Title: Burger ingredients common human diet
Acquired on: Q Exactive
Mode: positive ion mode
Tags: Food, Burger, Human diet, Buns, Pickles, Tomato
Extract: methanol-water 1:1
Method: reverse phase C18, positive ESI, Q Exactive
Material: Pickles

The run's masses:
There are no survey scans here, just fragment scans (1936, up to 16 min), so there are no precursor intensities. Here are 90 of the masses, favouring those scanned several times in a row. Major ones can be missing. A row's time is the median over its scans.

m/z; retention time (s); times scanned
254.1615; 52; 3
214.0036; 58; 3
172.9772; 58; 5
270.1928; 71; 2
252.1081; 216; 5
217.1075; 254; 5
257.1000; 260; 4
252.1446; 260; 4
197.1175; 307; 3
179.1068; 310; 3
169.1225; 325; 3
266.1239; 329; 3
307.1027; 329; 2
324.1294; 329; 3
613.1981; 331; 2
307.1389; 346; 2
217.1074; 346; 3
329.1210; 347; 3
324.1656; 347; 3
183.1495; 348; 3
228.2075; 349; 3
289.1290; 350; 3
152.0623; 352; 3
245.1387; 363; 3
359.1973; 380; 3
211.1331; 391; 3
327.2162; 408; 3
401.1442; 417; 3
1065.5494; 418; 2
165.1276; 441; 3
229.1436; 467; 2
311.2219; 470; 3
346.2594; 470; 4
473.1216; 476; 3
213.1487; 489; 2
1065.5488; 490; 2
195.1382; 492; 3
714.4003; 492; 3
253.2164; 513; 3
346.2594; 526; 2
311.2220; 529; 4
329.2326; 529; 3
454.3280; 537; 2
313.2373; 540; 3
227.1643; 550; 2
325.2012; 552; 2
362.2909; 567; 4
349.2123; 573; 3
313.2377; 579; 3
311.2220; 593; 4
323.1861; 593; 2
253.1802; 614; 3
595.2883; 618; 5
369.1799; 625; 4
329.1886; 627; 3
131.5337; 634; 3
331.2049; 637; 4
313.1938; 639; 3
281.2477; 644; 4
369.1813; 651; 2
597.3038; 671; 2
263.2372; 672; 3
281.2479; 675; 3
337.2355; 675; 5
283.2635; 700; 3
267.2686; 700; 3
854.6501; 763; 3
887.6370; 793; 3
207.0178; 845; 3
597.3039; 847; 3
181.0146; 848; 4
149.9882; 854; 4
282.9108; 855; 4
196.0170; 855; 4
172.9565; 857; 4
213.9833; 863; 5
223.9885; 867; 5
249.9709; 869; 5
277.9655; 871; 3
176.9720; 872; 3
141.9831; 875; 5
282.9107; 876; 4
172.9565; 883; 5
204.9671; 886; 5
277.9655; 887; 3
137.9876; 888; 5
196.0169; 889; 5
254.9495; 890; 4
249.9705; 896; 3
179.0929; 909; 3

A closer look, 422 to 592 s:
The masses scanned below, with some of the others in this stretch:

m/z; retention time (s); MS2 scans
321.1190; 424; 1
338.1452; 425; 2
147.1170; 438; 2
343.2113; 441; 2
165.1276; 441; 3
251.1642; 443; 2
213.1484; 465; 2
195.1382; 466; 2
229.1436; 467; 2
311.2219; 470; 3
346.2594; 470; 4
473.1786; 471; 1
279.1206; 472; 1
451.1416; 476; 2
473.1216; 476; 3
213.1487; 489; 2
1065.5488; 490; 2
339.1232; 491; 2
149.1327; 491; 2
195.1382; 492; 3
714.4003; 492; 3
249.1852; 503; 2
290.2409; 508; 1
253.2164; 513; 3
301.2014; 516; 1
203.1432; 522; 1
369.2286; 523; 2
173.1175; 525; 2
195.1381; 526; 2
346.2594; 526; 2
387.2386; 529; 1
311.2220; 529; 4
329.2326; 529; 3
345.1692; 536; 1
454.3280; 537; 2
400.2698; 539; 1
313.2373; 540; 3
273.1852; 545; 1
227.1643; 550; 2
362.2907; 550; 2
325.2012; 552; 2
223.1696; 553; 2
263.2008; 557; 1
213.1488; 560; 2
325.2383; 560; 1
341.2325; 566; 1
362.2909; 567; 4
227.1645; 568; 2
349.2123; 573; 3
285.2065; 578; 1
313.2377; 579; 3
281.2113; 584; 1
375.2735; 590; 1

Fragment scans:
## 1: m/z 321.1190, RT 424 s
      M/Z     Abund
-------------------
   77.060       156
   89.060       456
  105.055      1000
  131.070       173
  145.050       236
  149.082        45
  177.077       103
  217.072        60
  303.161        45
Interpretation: Best ion formula, uncertain: C13H21O9+. (p = 0.57).
Fragment ions: 217.072 C9H13O6+; 177.077 C7H13O5+; 149.082 C6H13O4+; 145.050 C6H9O4+; 131.070 C6H11O3+; 105.055 C4H9O3+; 89.060 C4H9O2+; 77.060 C3H9O2+
Chance of each structure for C13H20O9 [M+H]+: COC(=O)C(C)OC(=O)C(C)OC(=O)C(C)OC(=O)C(C)O (in silico): 13%; other: 87%

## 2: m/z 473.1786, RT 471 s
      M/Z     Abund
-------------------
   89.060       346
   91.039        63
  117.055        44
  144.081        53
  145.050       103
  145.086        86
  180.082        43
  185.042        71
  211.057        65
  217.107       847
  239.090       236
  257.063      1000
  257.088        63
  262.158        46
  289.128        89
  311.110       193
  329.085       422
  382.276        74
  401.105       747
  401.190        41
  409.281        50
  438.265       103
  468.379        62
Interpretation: Low-mass fragments fit 145.050 C6H9O4+, 144.081 C10H10N+, 91.039 C3H7O3+, 89.060 C4H9O2+. Possible markers: 89.060 (polyethylene glycol unit).

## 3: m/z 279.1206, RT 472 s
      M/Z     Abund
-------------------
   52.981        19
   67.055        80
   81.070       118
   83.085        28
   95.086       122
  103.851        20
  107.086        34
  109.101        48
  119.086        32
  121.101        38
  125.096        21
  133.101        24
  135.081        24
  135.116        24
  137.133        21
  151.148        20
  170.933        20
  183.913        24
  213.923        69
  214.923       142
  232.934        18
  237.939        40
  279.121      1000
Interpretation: Best ion formula, uncertain: C13H20NaO5+. Another ion of the same compound would help confirm this. (p = 0.88).
Fragment ions: 279.121 C13H20NaO5+ precursor; 151.148 C11H19+; 137.133 C10H17+; 135.116 C10H15+; 135.081 C9H11O+; 125.096 C8H13O+; 119.086 C9H11+; 109.101 C8H13+; 107.086 C8H11+; 95.086 C7H11+; 83.085 C6H11+; 81.070 C6H9+; 67.055 C5H7+

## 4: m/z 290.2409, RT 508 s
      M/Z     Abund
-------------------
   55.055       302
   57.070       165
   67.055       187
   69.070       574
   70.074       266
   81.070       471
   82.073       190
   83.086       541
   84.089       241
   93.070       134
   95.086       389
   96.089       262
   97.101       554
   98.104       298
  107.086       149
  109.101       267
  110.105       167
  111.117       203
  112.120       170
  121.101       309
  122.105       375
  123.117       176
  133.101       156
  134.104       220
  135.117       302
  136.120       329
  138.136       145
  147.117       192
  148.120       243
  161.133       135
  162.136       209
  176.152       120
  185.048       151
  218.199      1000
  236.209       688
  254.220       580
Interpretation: The ion is C16H33O4+. The selected precursor is its M+1 isotope peak.

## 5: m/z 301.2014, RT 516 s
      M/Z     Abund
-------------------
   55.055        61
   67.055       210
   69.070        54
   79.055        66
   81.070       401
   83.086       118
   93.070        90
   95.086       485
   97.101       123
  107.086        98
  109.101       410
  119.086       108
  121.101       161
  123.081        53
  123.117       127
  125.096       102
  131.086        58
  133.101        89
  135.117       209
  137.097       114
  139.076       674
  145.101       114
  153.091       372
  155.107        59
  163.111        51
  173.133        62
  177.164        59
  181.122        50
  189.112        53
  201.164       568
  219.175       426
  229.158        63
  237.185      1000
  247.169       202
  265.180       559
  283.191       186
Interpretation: C16H29O5+; most likely C16H28O5 as [M+H]+. No structure assigned. (p = 0.98).
Fragment ions: 283.191 C16H27O4+ loss of H2O; 265.180 C16H25O3+ loss of 2 H2O; 247.169 C16H23O2+ loss of 3 H2O; 237.185 C15H25O2+ loss of CH2O2 + H2O; 219.175 C15H23O+; 201.164 C15H21+; 189.112 C9H17O4+; 181.122 C11H17O2+; 177.164 C13H21+; 173.133 C13H17+; 163.111 C11H15O+; 155.107 C9H15O2+; 153.091 C9H13O2+; 145.101 C11H13+; 139.076 C8H11O2+; 137.097 C9H13O+; 135.117 C10H15+; 131.086 C10H11+; 125.096 C8H13O+; 123.117 C9H15+; 123.081 C8H11O+; 119.086 C9H11+; 109.101 C8H13+; 107.086 C8H11+; 97.101 C7H13+; 95.086 C7H11+; 93.070 C7H9+; 83.086 C6H11+; 81.070 C6H9+; 79.055 C6H7+; 69.070 C5H9+; 67.055 C5H7+; 55.055 C4H7+
Chance of each structure for C16H28O5 [M+H]+: O=C(O)CCCCCCCC(=O)CCCCCCC(=O)O (in silico): 11%; other: 89%

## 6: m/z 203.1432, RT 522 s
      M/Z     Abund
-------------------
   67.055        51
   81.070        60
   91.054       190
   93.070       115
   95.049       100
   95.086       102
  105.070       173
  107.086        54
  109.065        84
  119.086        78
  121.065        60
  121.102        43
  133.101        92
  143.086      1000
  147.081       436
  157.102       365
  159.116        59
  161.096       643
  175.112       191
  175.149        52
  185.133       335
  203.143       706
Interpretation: The ion is C14H19O+. (p = 1.00).
Fragment ions: 203.143 C14H19O+ precursor; 185.133 C14H17+ loss of H2O; 175.149 C13H19+ loss of CO; 175.112 C12H15O+ loss of C2H4; 161.096 C11H13O+ loss of C3H6; 159.116 C12H15+ loss of C2H4O; 157.102 C12H13+ loss of C2H6O; 147.081 C10H11O+ loss of C4H8; 143.086 C11H11+ loss of C3H8O; 121.065 C8H9O+ loss of C6H10; 119.086 C9H11+ loss of C5H8O; 109.065 C7H9O+ loss of C7H10; 107.086 C8H11+ loss of C6H8O; 105.070 C8H9+ loss of C6H10O; 95.086 C7H11+; 95.049 C6H7O+; 93.070 C7H9+; 91.054 C7H7+; 81.070 C6H9+; 67.055 C5H7+

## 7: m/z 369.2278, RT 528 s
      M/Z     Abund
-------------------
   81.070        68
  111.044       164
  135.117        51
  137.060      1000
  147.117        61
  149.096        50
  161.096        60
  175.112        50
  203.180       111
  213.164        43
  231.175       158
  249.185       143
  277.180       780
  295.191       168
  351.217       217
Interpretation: The ion is C20H33O6+. (p = 0.92).
Fragment ions: 351.217 C20H31O5+ loss of H2O; 295.191 C17H27O4+ loss of C3H6O2; 277.180 C17H25O3+ loss of C3H8O3; 249.185 C16H25O2+; 231.175 C16H23O+; 203.180 C15H23+; 175.112 C12H15O+; 161.096 C11H13O+; 149.096 C10H13O+; 147.117 C11H15+; 137.060 C8H9O2+; 135.117 C10H15+; 111.044 C6H7O2+; 81.070 C6H9+

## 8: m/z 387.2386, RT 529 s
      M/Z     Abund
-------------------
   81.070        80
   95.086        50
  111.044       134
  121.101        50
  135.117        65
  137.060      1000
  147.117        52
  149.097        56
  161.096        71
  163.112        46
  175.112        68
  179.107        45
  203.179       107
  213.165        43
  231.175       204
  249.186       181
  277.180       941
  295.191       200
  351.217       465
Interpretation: C20H35O7+; most likely C20H34O7 as [M+H]+. No structure assigned. (p = 0.74).
Fragment ions: 351.217 C20H31O5+ loss of 2 H2O; 295.191 C17H27O4+ loss of C3H8O3; 277.180 C17H25O3+; 249.186 C16H25O2+; 203.179 C15H23+; 179.107 C11H15O2+; 175.112 C12H15O+; 163.112 C11H15O+; 161.096 C11H13O+; 149.097 C10H13O+; 147.117 C11H15+; 137.060 C8H9O2+; 135.117 C10H15+; 111.044 C6H7O2+; 95.086 C7H11+; 81.070 C6H9+
Chance of each structure for C20H34O7 [M+H]+: CC1=C(C)C(O)(CCCCCCCCCCC(=O)OCC(O)CO)OC1=O (in silico): 15%; other: 85%

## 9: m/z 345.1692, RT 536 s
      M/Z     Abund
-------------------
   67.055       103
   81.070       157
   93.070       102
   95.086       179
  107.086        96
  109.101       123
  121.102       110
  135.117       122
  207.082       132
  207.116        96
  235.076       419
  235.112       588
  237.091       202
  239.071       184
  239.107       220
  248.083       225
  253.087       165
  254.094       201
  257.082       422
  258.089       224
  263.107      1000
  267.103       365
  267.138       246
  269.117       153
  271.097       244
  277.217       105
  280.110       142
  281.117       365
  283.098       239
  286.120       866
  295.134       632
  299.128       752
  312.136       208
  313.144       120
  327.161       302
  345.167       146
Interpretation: C20H25O5+; most likely C20H24O5 as [M+H]+. No structure assigned. (p = 0.99).
Fragment ions: 345.167 C20H25O5+ precursor; 313.144 C19H21O4+ loss of CH4O; 312.136 C19H20O4+•; 299.128 C18H19O4+ loss of C2H6O; 295.134 C19H19O3+; 286.120 C17H18O4+•; 283.098 C17H15O4+; 281.117 C18H17O3+; 280.110 C18H16O3+•; 271.097 C16H15O4+ loss of C4H10O; 269.117 C17H17O3+ loss of C3H8O2; 267.138 C18H19O2+ loss of C2H6O3; 263.107 C18H15O2+; 258.089 C15H14O4+•; 257.082 C15H13O4+ loss of C5H12O; 254.094 C16H14O3+•; 248.083 C17H12O2+•; 239.107 C16H15O2+; 235.112 C17H15O+; 207.116 C16H15+; 135.117 C10H15+; 109.101 C8H13+; 107.086 C8H11+; 95.086 C7H11+; 93.070 C7H9+; 81.070 C6H9+; 67.055 C5H7+
Chance of each structure for C20H24O5 [M+H]+: C=CCc1cc(OC)c(O)c(-c2cc(CC(C)O)cc(OC)c2O)c1 (in silico): 7%; C=CCc1cc(OC)c(O)c(-c2cc(CCCO)cc(OC)c2O)c1 (in silico): 4%; other: 89%

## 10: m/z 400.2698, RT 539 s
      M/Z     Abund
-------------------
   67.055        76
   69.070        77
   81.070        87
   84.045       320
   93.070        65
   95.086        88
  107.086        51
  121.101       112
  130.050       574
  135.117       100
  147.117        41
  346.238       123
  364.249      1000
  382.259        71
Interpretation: The ion is C21H38NO6+. (p = 0.99).
Fragment ions: 382.259 C21H36NO5+ loss of H2O; 364.249 C21H34NO4+ loss of 2 H2O; 346.238 C21H32NO3+ loss of 3 H2O; 147.117 C11H15+; 135.117 C10H15+; 130.050 C5H8NO3+; 107.086 C8H11+; 95.086 C7H11+; 93.070 C7H9+; 84.045 C4H6NO+; 81.070 C6H9+; 69.070 C5H9+; 67.055 C5H7+
Chance of each structure for C21H37NO6 [M+H]+: O=C(O)C1CCC(=O)N1C(=O)CCCCCCCCCCCCCC(O)CO (in silico): 4%; CCCCCCC(O)C(O)CCCCCCCC(=O)N1C(=O)CCC1C(=O)O (in silico): 4%; O=C(O)C1CCC(=O)N1C(=O)CCCCCCCCC(O)CCCCCCO (in silico): 3%; other: 89%

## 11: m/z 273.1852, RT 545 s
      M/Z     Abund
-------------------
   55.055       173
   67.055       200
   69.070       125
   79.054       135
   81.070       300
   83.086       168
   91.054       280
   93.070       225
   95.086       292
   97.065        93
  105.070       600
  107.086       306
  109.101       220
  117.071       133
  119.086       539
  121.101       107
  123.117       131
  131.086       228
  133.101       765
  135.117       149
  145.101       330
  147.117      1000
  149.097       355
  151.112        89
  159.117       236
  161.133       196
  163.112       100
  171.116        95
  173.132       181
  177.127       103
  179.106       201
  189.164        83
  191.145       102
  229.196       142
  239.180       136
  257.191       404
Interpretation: The ion is C18H25O2+. (p = 0.99).
Fragment ions: 229.196 C17H25+ loss of CO2; 189.164 C14H21+ loss of C4H4O2; 179.106 C11H15O2+ loss of C7H10; 177.127 C12H17O+ loss of C6H8O; 173.132 C13H17+; 163.112 C11H15O+; 161.133 C12H17+; 159.117 C12H15+; 151.112 C10H15O+; 149.097 C10H13O+; 147.117 C11H15+; 145.101 C11H13+; 135.117 C10H15+; 131.086 C10H11+; 123.117 C9H15+; 119.086 C9H11+; 117.071 C9H9+; 109.101 C8H13+; 107.086 C8H11+; 105.070 C8H9+; 97.065 C6H9O+; 95.086 C7H11+; 93.070 C7H9+; 91.054 C7H7+; 83.086 C6H11+; 81.070 C6H9+; 79.054 C6H7+; 69.070 C5H9+; 67.055 C5H7+; 55.055 C4H7+

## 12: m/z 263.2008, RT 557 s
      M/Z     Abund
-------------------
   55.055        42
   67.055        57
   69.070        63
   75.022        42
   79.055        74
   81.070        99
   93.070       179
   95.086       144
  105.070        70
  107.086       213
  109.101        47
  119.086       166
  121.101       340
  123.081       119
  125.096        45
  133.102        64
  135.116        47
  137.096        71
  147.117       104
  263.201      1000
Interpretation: The ion is C17H27O2+. (p = 1.00).
Fragment ions: 263.201 C17H27O2+ precursor; 147.117 C11H15+; 137.096 C9H13O+; 135.116 C10H15+; 125.096 C8H13O+; 123.081 C8H11O+; 119.086 C9H11+; 109.101 C8H13+; 107.086 C8H11+; 105.070 C8H9+; 95.086 C7H11+; 93.070 C7H9+; 81.070 C6H9+; 79.055 C6H7+; 69.070 C5H9+; 67.055 C5H7+; 55.055 C4H7+

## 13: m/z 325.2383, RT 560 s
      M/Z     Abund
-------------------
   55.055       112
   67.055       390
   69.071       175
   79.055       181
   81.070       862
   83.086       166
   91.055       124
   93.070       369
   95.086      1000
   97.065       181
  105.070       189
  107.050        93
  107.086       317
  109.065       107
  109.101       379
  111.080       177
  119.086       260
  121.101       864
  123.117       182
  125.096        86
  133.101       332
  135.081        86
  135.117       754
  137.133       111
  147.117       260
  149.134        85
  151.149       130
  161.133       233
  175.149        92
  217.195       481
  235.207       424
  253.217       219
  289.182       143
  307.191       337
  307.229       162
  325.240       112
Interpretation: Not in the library, but it fragments like Nephrosteranic acid (CCCCCCCCCCCC1OC(=O)C(C)C1C(=O)O) offset by +26.0157 = +C2H2. That gives C19H32O4 ([M+H]+). Most simply C2H2 more (two carbons and a double bond), position undetermined. Treat the relationship as a lead only.
Fragment ions: 325.240 C19H33O4+ precursor; 235.207 C16H27O+ loss of C3H6O3; 217.195 C16H25+; 175.149 C13H19+; 161.133 C12H17+; 147.117 C11H15+; 137.133 C10H17+; 135.117 C10H15+; 135.081 C9H11O+; 123.117 C9H15+; 119.086 C9H11+; 111.080 C7H11O+; 109.101 C8H13+; 109.065 C7H9O+; 107.086 C8H11+; 105.070 C8H9+; 97.065 C6H9O+; 95.086 C7H11+; 93.070 C7H9+; 91.055 C7H7+; 83.086 C6H11+; 81.070 C6H9+; 79.055 C6H7+; 69.071 C5H9+; 67.055 C5H7+; 55.055 C4H7+

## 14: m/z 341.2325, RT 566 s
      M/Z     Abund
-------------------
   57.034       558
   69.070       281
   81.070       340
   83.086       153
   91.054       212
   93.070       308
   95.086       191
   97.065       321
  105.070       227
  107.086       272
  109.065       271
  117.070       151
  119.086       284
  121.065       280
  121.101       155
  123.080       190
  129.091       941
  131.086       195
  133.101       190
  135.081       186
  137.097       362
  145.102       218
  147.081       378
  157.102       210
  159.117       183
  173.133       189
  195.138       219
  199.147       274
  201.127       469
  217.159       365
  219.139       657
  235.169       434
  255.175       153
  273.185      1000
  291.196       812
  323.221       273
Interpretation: The ion is C19H33O5+. (p = 0.96).
Fragment ions: 291.196 C18H27O3+; 273.185 C18H25O2+; 255.175 C18H23O+; 235.169 C15H23O2+; 195.138 C12H19O2+; 173.133 C13H17+; 159.117 C12H15+; 157.102 C12H13+; 147.081 C10H11O+; 145.102 C11H13+; 137.097 C9H13O+; 135.081 C9H11O+; 131.086 C10H11+; 129.091 C7H13O2+; 123.080 C8H11O+; 121.065 C8H9O+; 119.086 C9H11+; 117.070 C9H9+; 109.065 C7H9O+; 107.086 C8H11+; 105.070 C8H9+; 97.065 C6H9O+; 95.086 C7H11+; 93.070 C7H9+; 91.054 C7H7+; 83.086 C6H11+; 81.070 C6H9+; 69.070 C5H9+; 57.034 C3H5O+

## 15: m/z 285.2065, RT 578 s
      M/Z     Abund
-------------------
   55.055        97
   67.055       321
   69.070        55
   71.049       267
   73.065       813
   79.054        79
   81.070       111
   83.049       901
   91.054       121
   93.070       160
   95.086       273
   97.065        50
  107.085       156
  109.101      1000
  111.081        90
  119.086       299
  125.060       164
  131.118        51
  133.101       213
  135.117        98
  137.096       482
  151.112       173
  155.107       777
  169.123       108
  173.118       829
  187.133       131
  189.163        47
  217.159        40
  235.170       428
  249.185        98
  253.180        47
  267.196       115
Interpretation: The ion is C16H29O4+. (p = 0.99).
Fragment ions: 267.196 C16H27O3+ loss of H2O; 253.180 C15H25O3+ loss of CH4O; 249.185 C16H25O2+ loss of 2 H2O; 235.170 C15H23O2+; 217.159 C15H21O+; 189.163 C14H21+; 187.133 C10H19O3+ loss of C6H10O; 173.118 C9H17O3+; 169.123 C10H17O2+; 155.107 C9H15O2+; 151.112 C10H15O+; 137.096 C9H13O+; 135.117 C10H15+; 125.060 C7H9O2+; 119.086 C9H11+; 111.081 C7H11O+; 109.101 C8H13+; 107.085 C8H11+; 97.065 C6H9O+; 95.086 C7H11+; 93.070 C7H9+; 91.054 C7H7+; 83.049 C5H7O+; 81.070 C6H9+; 79.054 C6H7+; 73.065 C4H9O+; 71.049 C4H7O+; 69.070 C5H9+; 67.055 C5H7+; 55.055 C4H7+

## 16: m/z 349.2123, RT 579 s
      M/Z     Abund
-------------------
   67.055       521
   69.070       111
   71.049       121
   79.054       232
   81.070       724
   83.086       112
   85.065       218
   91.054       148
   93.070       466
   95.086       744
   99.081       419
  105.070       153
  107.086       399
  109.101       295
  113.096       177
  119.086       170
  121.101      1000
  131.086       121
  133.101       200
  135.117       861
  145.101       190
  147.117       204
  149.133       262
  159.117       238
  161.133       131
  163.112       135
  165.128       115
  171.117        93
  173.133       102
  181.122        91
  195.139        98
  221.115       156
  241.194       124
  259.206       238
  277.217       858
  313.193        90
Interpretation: Level 4: C19H28N2O4 | [M+H]+.
Fragment ions: 277.217 C18H29O2+ loss of CN2O2; 259.206 C18H27O+ loss of CH2N2O3; 241.194 C18H25+; 181.122 C11H17O2+; 173.133 C13H17+; 171.117 C13H15+; 165.128 C11H17O+; 163.112 C11H15O+; 161.133 C12H17+; 159.117 C12H15+; 149.133 C11H17+; 147.117 C11H15+; 145.101 C11H13+; 135.117 C10H15+; 131.086 C10H11+; 119.086 C9H11+; 113.096 C7H13O+; 109.101 C8H13+; 107.086 C8H11+; 105.070 C8H9+; 99.081 C6H11O+; 95.086 C7H11+; 93.070 C7H9+; 91.054 C7H7+; 85.065 C5H9O+; 83.086 C6H11+; 81.070 C6H9+; 79.054 C6H7+; 71.049 C4H7O+; 69.070 C5H9+; 67.055 C5H7+

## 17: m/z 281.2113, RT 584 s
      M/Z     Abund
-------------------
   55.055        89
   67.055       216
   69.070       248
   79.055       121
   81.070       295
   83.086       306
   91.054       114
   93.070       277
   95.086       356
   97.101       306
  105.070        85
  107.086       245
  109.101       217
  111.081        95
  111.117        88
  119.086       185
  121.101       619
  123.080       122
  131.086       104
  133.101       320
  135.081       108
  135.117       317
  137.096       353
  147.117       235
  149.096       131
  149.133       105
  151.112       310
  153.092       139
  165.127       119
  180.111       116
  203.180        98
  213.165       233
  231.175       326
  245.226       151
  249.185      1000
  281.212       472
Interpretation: The ion is C17H29O3+. (p = 1.00).
Fragment ions: 281.212 C17H29O3+ precursor; 249.185 C16H25O2+ loss of CH4O; 231.175 C16H23O+; 213.165 C16H21+; 203.180 C15H23+ loss of C2H6O3; 165.127 C11H17O+; 153.092 C9H13O2+; 151.112 C10H15O+; 149.133 C11H17+; 149.096 C10H13O+; 147.117 C11H15+; 137.096 C9H13O+; 135.117 C10H15+; 135.081 C9H11O+; 131.086 C10H11+; 123.080 C8H11O+; 119.086 C9H11+; 111.117 C8H15+; 111.081 C7H11O+; 109.101 C8H13+; 107.086 C8H11+; 105.070 C8H9+; 97.101 C7H13+; 95.086 C7H11+; 93.070 C7H9+; 91.054 C7H7+; 83.086 C6H11+; 81.070 C6H9+; 79.055 C6H7+; 69.070 C5H9+; 67.055 C5H7+; 55.055 C4H7+

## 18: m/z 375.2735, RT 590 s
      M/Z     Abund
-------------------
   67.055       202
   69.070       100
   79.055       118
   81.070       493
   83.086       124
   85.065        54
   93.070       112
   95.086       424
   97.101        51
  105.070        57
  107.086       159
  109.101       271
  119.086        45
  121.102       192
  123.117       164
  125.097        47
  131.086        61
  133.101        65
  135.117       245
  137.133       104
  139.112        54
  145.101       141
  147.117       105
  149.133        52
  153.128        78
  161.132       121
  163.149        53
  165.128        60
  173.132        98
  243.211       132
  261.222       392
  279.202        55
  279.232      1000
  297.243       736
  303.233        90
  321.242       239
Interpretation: C20H39O6+; most likely C20H38O6 as [M+H]+. No structure assigned. (p = 0.99). Likely class: Fatty Acyls.
Fragment ions: 321.242 C20H33O3+ loss of 3 H2O; 303.233 C20H31O2+; 297.243 C18H33O3+ loss of C2H6O3; 279.232 C18H31O2+; 261.222 C18H29O+; 243.211 C18H27+; 173.132 C13H17+; 165.128 C11H17O+; 163.149 C12H19+; 161.132 C12H17+; 153.128 C10H17O+; 149.133 C11H17+; 147.117 C11H15+; 145.101 C11H13+; 139.112 C9H15O+; 137.133 C10H17+; 135.117 C10H15+; 131.086 C10H11+; 125.097 C8H13O+; 123.117 C9H15+; 119.086 C9H11+; 109.101 C8H13+; 107.086 C8H11+; 105.070 C8H9+; 97.101 C7H13+; 95.086 C7H11+; 93.070 C7H9+; 85.065 C5H9O+; 83.086 C6H11+; 81.070 C6H9+; 79.055 C6H7+; 69.070 C5H9+; 67.055 C5H7+

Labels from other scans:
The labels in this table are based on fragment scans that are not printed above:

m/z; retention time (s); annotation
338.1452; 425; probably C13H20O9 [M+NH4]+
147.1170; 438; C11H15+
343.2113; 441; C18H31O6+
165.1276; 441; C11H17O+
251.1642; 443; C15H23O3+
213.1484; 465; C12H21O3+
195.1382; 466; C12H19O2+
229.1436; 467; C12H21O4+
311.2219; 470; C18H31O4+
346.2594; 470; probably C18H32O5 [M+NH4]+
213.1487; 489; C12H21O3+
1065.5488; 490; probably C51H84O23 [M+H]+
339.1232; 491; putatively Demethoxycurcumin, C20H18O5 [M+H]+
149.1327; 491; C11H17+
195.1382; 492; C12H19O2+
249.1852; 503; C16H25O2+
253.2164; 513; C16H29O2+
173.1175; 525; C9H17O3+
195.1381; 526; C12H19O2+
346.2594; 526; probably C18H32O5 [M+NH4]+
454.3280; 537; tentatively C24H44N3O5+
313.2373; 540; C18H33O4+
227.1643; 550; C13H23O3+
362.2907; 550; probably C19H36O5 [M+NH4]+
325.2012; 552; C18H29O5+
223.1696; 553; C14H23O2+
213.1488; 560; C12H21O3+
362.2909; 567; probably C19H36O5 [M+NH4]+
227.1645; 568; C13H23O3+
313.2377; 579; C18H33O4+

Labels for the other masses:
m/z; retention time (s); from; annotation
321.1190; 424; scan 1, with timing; probably [M+H]+ of the molecule that gives 338.1452 (C13H20O9)
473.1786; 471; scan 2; unknown
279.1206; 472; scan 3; tentatively C13H20NaO5+
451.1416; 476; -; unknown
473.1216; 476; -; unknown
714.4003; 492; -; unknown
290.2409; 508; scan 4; perhaps an isotope peak of C16H33O4+
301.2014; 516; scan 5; probably C16H28O5 [M+H]+
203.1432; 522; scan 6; C14H19O+
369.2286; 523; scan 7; C20H33O6+
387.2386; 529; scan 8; probably C20H34O7 [M+H]+
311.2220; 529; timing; probably [M+H-H2O]+ of the molecule that gives 346.2594 (C18H32O5)
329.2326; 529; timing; probably [M+H]+ of the molecule that gives 346.2594 (C18H32O5)
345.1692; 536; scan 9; probably C20H24O5 [M+H]+
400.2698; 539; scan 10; C21H38NO6+
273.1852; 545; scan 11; C18H25O2+
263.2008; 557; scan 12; C17H27O2+
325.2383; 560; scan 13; probably C19H32O4 [M+H]+
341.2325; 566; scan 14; C19H33O5+
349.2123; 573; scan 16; probably C19H28N2O4 [M+H]+
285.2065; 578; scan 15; C16H29O4+
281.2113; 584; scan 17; C17H29O3+
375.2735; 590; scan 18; probably C20H38O6 [M+H]+

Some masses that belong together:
- At 425 s, 2 masses probably come from one molecule, C13H20O9: 338.1452 [M+NH4]+ and 321.1190 [M+H]+.
- At 526 s, 3 masses probably come from one molecule, C18H32O5: 346.2594 [M+NH4]+, 329.2326 [M+H]+ and 311.2220 [M+H-H2O]+.